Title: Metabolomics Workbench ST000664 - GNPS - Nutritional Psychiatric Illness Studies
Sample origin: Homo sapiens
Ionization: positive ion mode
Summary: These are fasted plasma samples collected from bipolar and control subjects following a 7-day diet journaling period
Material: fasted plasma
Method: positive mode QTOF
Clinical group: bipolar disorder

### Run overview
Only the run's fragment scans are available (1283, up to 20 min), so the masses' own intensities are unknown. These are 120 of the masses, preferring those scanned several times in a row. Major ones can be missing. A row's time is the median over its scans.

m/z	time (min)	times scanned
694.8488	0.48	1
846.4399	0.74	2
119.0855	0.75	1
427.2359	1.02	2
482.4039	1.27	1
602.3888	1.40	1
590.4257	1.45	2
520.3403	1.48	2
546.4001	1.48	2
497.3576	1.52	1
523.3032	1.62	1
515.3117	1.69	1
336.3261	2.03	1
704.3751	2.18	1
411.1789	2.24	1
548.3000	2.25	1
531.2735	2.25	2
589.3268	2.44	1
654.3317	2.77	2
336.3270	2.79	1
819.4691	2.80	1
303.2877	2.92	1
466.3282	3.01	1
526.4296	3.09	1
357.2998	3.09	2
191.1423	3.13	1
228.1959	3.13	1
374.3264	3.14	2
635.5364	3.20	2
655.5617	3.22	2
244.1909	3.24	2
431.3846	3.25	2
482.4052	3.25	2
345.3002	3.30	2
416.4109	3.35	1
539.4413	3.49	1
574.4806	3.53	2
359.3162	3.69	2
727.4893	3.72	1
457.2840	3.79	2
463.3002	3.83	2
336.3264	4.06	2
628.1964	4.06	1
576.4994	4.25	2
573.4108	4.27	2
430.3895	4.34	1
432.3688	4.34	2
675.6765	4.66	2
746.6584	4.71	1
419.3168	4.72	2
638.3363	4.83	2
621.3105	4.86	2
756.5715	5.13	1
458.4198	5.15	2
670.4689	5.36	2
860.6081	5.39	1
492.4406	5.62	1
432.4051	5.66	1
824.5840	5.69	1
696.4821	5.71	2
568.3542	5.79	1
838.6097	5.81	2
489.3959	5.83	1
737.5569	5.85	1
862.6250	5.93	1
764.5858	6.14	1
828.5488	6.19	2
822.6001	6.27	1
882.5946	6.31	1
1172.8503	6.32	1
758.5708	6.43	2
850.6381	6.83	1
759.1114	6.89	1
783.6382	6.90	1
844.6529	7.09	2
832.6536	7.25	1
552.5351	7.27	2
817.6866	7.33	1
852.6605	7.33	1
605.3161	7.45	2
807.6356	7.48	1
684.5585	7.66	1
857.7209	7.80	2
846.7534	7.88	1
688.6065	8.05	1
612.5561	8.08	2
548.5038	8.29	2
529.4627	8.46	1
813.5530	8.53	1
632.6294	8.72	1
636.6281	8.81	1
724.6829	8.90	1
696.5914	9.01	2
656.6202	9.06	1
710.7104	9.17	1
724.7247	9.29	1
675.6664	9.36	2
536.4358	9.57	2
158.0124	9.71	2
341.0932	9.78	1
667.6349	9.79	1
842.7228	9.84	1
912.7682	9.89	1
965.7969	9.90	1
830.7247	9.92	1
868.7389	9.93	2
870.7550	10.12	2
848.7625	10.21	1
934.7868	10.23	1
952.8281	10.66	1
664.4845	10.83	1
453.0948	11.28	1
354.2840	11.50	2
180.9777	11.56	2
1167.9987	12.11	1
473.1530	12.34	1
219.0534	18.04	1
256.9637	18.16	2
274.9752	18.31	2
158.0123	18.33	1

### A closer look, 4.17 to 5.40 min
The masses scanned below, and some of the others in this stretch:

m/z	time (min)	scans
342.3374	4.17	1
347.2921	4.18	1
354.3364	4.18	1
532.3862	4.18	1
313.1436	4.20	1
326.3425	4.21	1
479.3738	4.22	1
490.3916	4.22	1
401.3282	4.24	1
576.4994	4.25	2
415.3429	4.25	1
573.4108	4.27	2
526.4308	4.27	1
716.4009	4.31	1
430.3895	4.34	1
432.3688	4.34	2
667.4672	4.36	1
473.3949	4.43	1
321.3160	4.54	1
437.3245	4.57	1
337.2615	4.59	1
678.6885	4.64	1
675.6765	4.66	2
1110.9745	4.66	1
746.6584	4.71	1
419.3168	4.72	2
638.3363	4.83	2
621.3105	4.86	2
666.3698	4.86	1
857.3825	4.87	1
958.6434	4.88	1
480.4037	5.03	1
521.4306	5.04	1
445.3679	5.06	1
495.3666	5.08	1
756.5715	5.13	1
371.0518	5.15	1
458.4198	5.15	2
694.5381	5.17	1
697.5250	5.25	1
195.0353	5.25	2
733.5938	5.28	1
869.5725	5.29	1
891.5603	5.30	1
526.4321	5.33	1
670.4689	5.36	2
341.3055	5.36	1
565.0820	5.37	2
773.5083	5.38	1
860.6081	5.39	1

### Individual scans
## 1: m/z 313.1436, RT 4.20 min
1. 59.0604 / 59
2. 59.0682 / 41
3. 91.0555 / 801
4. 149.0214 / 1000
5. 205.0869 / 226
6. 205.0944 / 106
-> By mass alone: 91.0555 C7H7+, 59.0604 C2H7N2+.

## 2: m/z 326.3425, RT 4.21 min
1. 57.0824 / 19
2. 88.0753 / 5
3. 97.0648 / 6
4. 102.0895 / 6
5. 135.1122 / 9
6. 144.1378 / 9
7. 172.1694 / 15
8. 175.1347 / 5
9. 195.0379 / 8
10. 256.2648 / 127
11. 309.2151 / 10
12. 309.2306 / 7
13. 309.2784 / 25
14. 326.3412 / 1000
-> Likely formula C21H43NO ([M+H]+, ion C21H44NO+). Confidence 0.73.
Fragment ions:
  88.0753 = C4H10NO+
  97.0648 = C6H9O+
  144.1378 = C8H18NO+
  172.1694 = C10H22NO+
  256.2648 = C16H34NO+ loss of C5H10
  326.3412 = precursor
Possible structures for C21H43NO [M+H]+ (probability):
  N-undecyldecanamide, CCCCCCCCCCCNC(=O)CCCCCCCCC 10%
  amylamine-C16:0, CCCCCCCCCCCCCCCC(=O)NCCCCC 8%
  N-(3-methylbutyl)hexadecanamide, CCCCCCCCCCCCCCCC(=O)NCCC(C)C 8%
  none of these 74%

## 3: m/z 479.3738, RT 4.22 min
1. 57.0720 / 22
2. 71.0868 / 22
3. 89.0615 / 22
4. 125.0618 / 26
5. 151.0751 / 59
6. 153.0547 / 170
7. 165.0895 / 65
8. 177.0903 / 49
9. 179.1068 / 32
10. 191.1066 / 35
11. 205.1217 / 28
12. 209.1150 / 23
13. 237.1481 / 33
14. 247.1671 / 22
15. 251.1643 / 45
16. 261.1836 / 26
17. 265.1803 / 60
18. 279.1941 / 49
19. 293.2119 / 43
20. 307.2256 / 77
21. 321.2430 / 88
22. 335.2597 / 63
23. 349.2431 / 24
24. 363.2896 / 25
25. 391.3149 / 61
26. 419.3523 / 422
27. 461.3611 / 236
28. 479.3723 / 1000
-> Likely formula C29H50O5 ([M+H]+, ion C29H51O5+). Confidence 0.83.
Fragment ions:
  71.0868 = C5H11+
  151.0751 = C9H11O2+
  153.0547 = C8H9O3+
  177.0903 = C11H13O2+
  179.1068 = C11H15O2+
  191.1066 = C12H15O2+
  205.1217 = C13H17O2+
  237.1481 = C14H21O3+
  251.1643 = C15H23O3+
  265.1803 = C16H25O3+
  279.1941 = C17H27O3+
  293.2119 = C18H29O3+
  307.2256 = C19H31O3+
  321.2430 = C20H33O3+
  335.2597 = C21H35O3+
  363.2896 = C23H39O3+
  419.3523 = C27H47O3+ loss of C2H4O2
  461.3611 = C29H49O4+ loss of H2O
  479.3723 = precursor

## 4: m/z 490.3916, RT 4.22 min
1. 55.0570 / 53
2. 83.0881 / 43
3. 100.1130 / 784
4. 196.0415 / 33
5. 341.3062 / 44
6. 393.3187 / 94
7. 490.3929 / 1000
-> Likely formula C30H51NO4 ([M+H]+, ion C30H52NO4+). A better scan would help confirm this. Confidence 0.72.
Fragment ions:
  100.1130 = C6H14N+
  341.3062 = C21H41O3+
  393.3187 = C28H41O+
  490.3929 = precursor

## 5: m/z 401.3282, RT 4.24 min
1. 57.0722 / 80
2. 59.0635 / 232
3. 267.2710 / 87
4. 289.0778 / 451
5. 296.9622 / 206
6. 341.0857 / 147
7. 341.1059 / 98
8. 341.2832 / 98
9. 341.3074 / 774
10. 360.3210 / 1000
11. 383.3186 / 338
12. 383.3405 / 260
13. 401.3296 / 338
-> Best ion formula, uncertain: C23H45O5+. A better scan would help confirm this.

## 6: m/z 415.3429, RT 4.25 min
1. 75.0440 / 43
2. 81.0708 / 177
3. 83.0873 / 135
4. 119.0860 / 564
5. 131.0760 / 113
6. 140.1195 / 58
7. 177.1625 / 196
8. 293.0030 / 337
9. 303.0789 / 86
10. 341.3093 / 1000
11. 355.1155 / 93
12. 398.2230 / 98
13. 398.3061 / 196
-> Composition C24H47O5+; not identified further. A better scan would help confirm this.

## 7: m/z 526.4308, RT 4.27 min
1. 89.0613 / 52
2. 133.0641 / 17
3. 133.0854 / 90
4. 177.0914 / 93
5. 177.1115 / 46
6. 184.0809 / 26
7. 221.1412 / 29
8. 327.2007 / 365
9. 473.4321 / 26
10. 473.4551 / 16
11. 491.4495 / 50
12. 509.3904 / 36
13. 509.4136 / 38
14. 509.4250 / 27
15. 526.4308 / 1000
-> Likely formula C27H56O8 ([M+NH4]+, ion C27H60NO8+). Confidence 0.87.
Fragment ions:
  133.0641 = C9H9O+
  177.0914 = C11H13O2+
  184.0809 = C5H14NO6+
  327.2007 = C14H31O8+
  526.4308 = precursor

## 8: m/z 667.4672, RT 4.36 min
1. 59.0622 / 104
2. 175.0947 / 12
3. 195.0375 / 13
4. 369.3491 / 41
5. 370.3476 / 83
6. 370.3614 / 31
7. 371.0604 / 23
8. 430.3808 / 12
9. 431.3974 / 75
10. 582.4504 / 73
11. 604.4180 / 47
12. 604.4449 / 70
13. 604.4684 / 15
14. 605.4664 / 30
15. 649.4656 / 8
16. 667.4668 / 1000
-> Best ion formula, uncertain: C40H63N2O6+. This ion alone may not settle the call. Confidence 0.71.
Fragment ions:
  369.3491 = C22H45N2O2+
  370.3476 = C26H44N+
  582.4504 = C37H60NO4+ loss of C3H3NO2
  667.4668 = precursor

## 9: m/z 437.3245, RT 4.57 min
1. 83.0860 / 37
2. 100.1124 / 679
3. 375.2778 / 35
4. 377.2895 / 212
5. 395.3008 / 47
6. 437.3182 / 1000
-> By mass alone: 100.1124 C6H14N+, 83.0860 C6H11+.

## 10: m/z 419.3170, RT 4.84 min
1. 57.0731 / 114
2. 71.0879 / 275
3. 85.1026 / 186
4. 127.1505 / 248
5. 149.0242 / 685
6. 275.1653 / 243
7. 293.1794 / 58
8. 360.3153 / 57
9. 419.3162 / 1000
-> Likely formula C26H42O4 ([M+H]+, ion C26H43O4+). A better scan would help confirm this. Confidence 0.79.
Fragment ions:
  85.1026 = C6H13+
  149.0242 = C8H5O3+
  275.1653 = C17H23O3+
  419.3162 = precursor
Possible structures for C26H42O4 [M+H]+ (probability):
  Diisononyl phthalate, CC(C)CCCCCCOC(=O)c1ccccc1C(=O)OCCCCCCC(C)C 10%
  Bis(3,5,5-trimethylhexyl) phthalate, CC(CCOC(=O)c1ccccc1C(=O)OCCC(C)CC(C)(C)C)CC(C)(C)C 10%
  Dinonyl phthalate, CCCCCCCCCOC(=O)c1ccccc1C(=O)OCCCCCCCCC 6%
  none of these 74%

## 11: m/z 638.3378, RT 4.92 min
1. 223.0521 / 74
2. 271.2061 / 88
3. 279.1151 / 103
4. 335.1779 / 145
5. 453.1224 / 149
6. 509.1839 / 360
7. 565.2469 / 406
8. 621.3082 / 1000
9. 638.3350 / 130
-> Best ion formula, uncertain: C33H54NO7P2+. Confidence 0.59.
Fragment ions:
  271.2061 = C19H27O+
  453.1224 = C21H27O7P2+
  509.1839 = C25H35O7P2+
  565.2469 = C29H43O7P2+ loss of C4H11N
  621.3082 = C33H51O7P2+ loss of NH3
  638.3350 = precursor
Possible structures for C33H50O7P2 [M+NH4]+ (probability):
  CC(C)(C)c1ccc(OP2OCC3(CO2)COP(=O)(Oc2ccc(C(C)(C)C)cc2C(C)(C)C)OC3)c(C(C)(C)C)c1 39%
  none of these 61%

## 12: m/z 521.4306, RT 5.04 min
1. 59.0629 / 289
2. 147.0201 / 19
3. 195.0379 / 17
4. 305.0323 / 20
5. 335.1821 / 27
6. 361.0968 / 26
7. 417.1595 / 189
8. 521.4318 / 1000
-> Best ion formula, uncertain: C31H57N2O4+. This ion alone may not settle the call.

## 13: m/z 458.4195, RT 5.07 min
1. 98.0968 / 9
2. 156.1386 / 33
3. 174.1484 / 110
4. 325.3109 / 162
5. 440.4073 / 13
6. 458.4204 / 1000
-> Likely formula C27H55NO4 ([M+H]+, ion C27H56NO4+). A better scan would help confirm this. Confidence 0.87.
Fragment ions:
  98.0968 = C6H12N+
  156.1386 = C9H18NO+
  174.1484 = C9H20NO2+
  325.3109 = C21H41O2+
  458.4204 = precursor

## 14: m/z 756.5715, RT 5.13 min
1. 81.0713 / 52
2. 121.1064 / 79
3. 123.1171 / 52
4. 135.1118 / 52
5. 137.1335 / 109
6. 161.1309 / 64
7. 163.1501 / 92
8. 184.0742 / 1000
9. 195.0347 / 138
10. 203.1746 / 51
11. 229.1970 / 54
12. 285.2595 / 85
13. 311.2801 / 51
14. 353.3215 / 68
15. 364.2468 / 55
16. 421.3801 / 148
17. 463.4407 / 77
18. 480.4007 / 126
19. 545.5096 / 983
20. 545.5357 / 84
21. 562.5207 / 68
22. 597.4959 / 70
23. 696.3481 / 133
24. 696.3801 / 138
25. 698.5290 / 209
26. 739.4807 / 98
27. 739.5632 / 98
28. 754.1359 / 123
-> By mass alone: 137.1335 C10H17+, 123.1171 C9H15+, 81.0713 C6H9+.

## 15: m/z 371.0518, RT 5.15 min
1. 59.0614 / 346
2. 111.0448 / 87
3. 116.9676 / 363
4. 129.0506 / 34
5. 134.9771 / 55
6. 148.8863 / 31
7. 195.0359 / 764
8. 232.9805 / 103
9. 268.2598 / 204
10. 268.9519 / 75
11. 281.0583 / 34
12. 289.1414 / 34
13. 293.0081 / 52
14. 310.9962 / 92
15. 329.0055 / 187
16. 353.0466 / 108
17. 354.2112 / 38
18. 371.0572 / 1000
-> Precursor loses C3H6 to 329.0055. By mass alone: 59.0614 C2H7N2+.

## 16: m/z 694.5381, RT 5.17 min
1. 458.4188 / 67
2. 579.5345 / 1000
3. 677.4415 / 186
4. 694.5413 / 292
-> Best ion formula, uncertain: C37H77NO8P+.

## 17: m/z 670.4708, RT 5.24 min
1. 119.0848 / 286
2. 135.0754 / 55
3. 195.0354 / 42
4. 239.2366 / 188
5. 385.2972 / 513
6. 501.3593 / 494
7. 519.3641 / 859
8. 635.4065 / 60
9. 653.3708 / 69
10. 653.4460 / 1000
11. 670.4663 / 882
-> Best ion formula, uncertain: C40H64NO7+. Confidence 0.62.
Fragment ions:
  119.0848 = C9H11+
  239.2366 = C16H31O+
  385.2972 = C22H41O5+
  501.3593 = C31H49O5+
  653.4460 = C40H61O7+ loss of NH3
  670.4663 = precursor

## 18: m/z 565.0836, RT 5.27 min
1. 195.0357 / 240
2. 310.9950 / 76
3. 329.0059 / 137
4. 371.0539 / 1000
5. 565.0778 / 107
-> Ranked ion formulas (unconfirmed): C16H27N2O16P2+, score 0.21.

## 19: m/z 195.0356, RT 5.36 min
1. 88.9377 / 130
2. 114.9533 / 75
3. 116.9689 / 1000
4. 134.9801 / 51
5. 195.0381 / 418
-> Reads as inorganic or metal-containing ion. Confidence 0.80.

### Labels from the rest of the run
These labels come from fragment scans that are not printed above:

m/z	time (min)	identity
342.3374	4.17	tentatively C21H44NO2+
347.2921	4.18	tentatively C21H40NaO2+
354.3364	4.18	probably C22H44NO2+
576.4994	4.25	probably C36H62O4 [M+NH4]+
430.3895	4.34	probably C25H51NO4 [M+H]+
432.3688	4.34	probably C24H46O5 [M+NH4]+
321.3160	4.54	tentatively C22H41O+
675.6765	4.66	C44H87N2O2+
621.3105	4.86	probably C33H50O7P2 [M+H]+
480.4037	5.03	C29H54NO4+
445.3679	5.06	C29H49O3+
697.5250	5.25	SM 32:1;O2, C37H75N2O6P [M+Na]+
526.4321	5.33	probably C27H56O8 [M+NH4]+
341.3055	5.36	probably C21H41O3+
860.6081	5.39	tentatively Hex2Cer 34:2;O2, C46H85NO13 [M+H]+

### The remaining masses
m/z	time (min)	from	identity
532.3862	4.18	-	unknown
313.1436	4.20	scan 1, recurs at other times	unknown (perhaps background, or a peak's tail)
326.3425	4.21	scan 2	probably C21H43NO [M+H]+
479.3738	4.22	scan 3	probably C29H50O5 [M+H]+
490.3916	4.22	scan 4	probably C30H51NO4 [M+H]+
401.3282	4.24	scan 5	tentatively C23H45O5+
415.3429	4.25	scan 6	probably C24H47O5+
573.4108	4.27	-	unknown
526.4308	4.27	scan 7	probably C27H56O8 [M+NH4]+
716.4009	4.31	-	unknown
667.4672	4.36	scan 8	tentatively C40H63N2O6+
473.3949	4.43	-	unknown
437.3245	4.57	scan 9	unknown
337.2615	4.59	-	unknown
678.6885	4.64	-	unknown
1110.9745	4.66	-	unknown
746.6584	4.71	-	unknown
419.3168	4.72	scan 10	probably C26H42O4 [M+H]+
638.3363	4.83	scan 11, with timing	probably [M+NH4]+ of the molecule that gives 621.3105 (C33H50O7P2)
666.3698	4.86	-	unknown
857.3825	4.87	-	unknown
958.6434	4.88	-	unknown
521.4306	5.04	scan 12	tentatively C31H57N2O4+
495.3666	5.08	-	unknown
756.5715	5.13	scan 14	unknown
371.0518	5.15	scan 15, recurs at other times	unknown (perhaps background, or a peak's tail)
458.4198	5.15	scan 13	probably C27H55NO4 [M+H]+
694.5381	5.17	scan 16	tentatively C37H77NO8P+
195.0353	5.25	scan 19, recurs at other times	probably an inorganic or metal-containing ion (perhaps background, or a peak's tail)
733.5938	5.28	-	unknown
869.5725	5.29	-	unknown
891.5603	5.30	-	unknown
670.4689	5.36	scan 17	tentatively C40H64NO7+
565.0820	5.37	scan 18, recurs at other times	unknown (perhaps background, or a peak's tail)
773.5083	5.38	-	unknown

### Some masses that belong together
- At 4.86 min, 2 masses probably come from one molecule, C33H50O7P2: 621.3105 [M+H]+ and 638.3363 [M+NH4]+.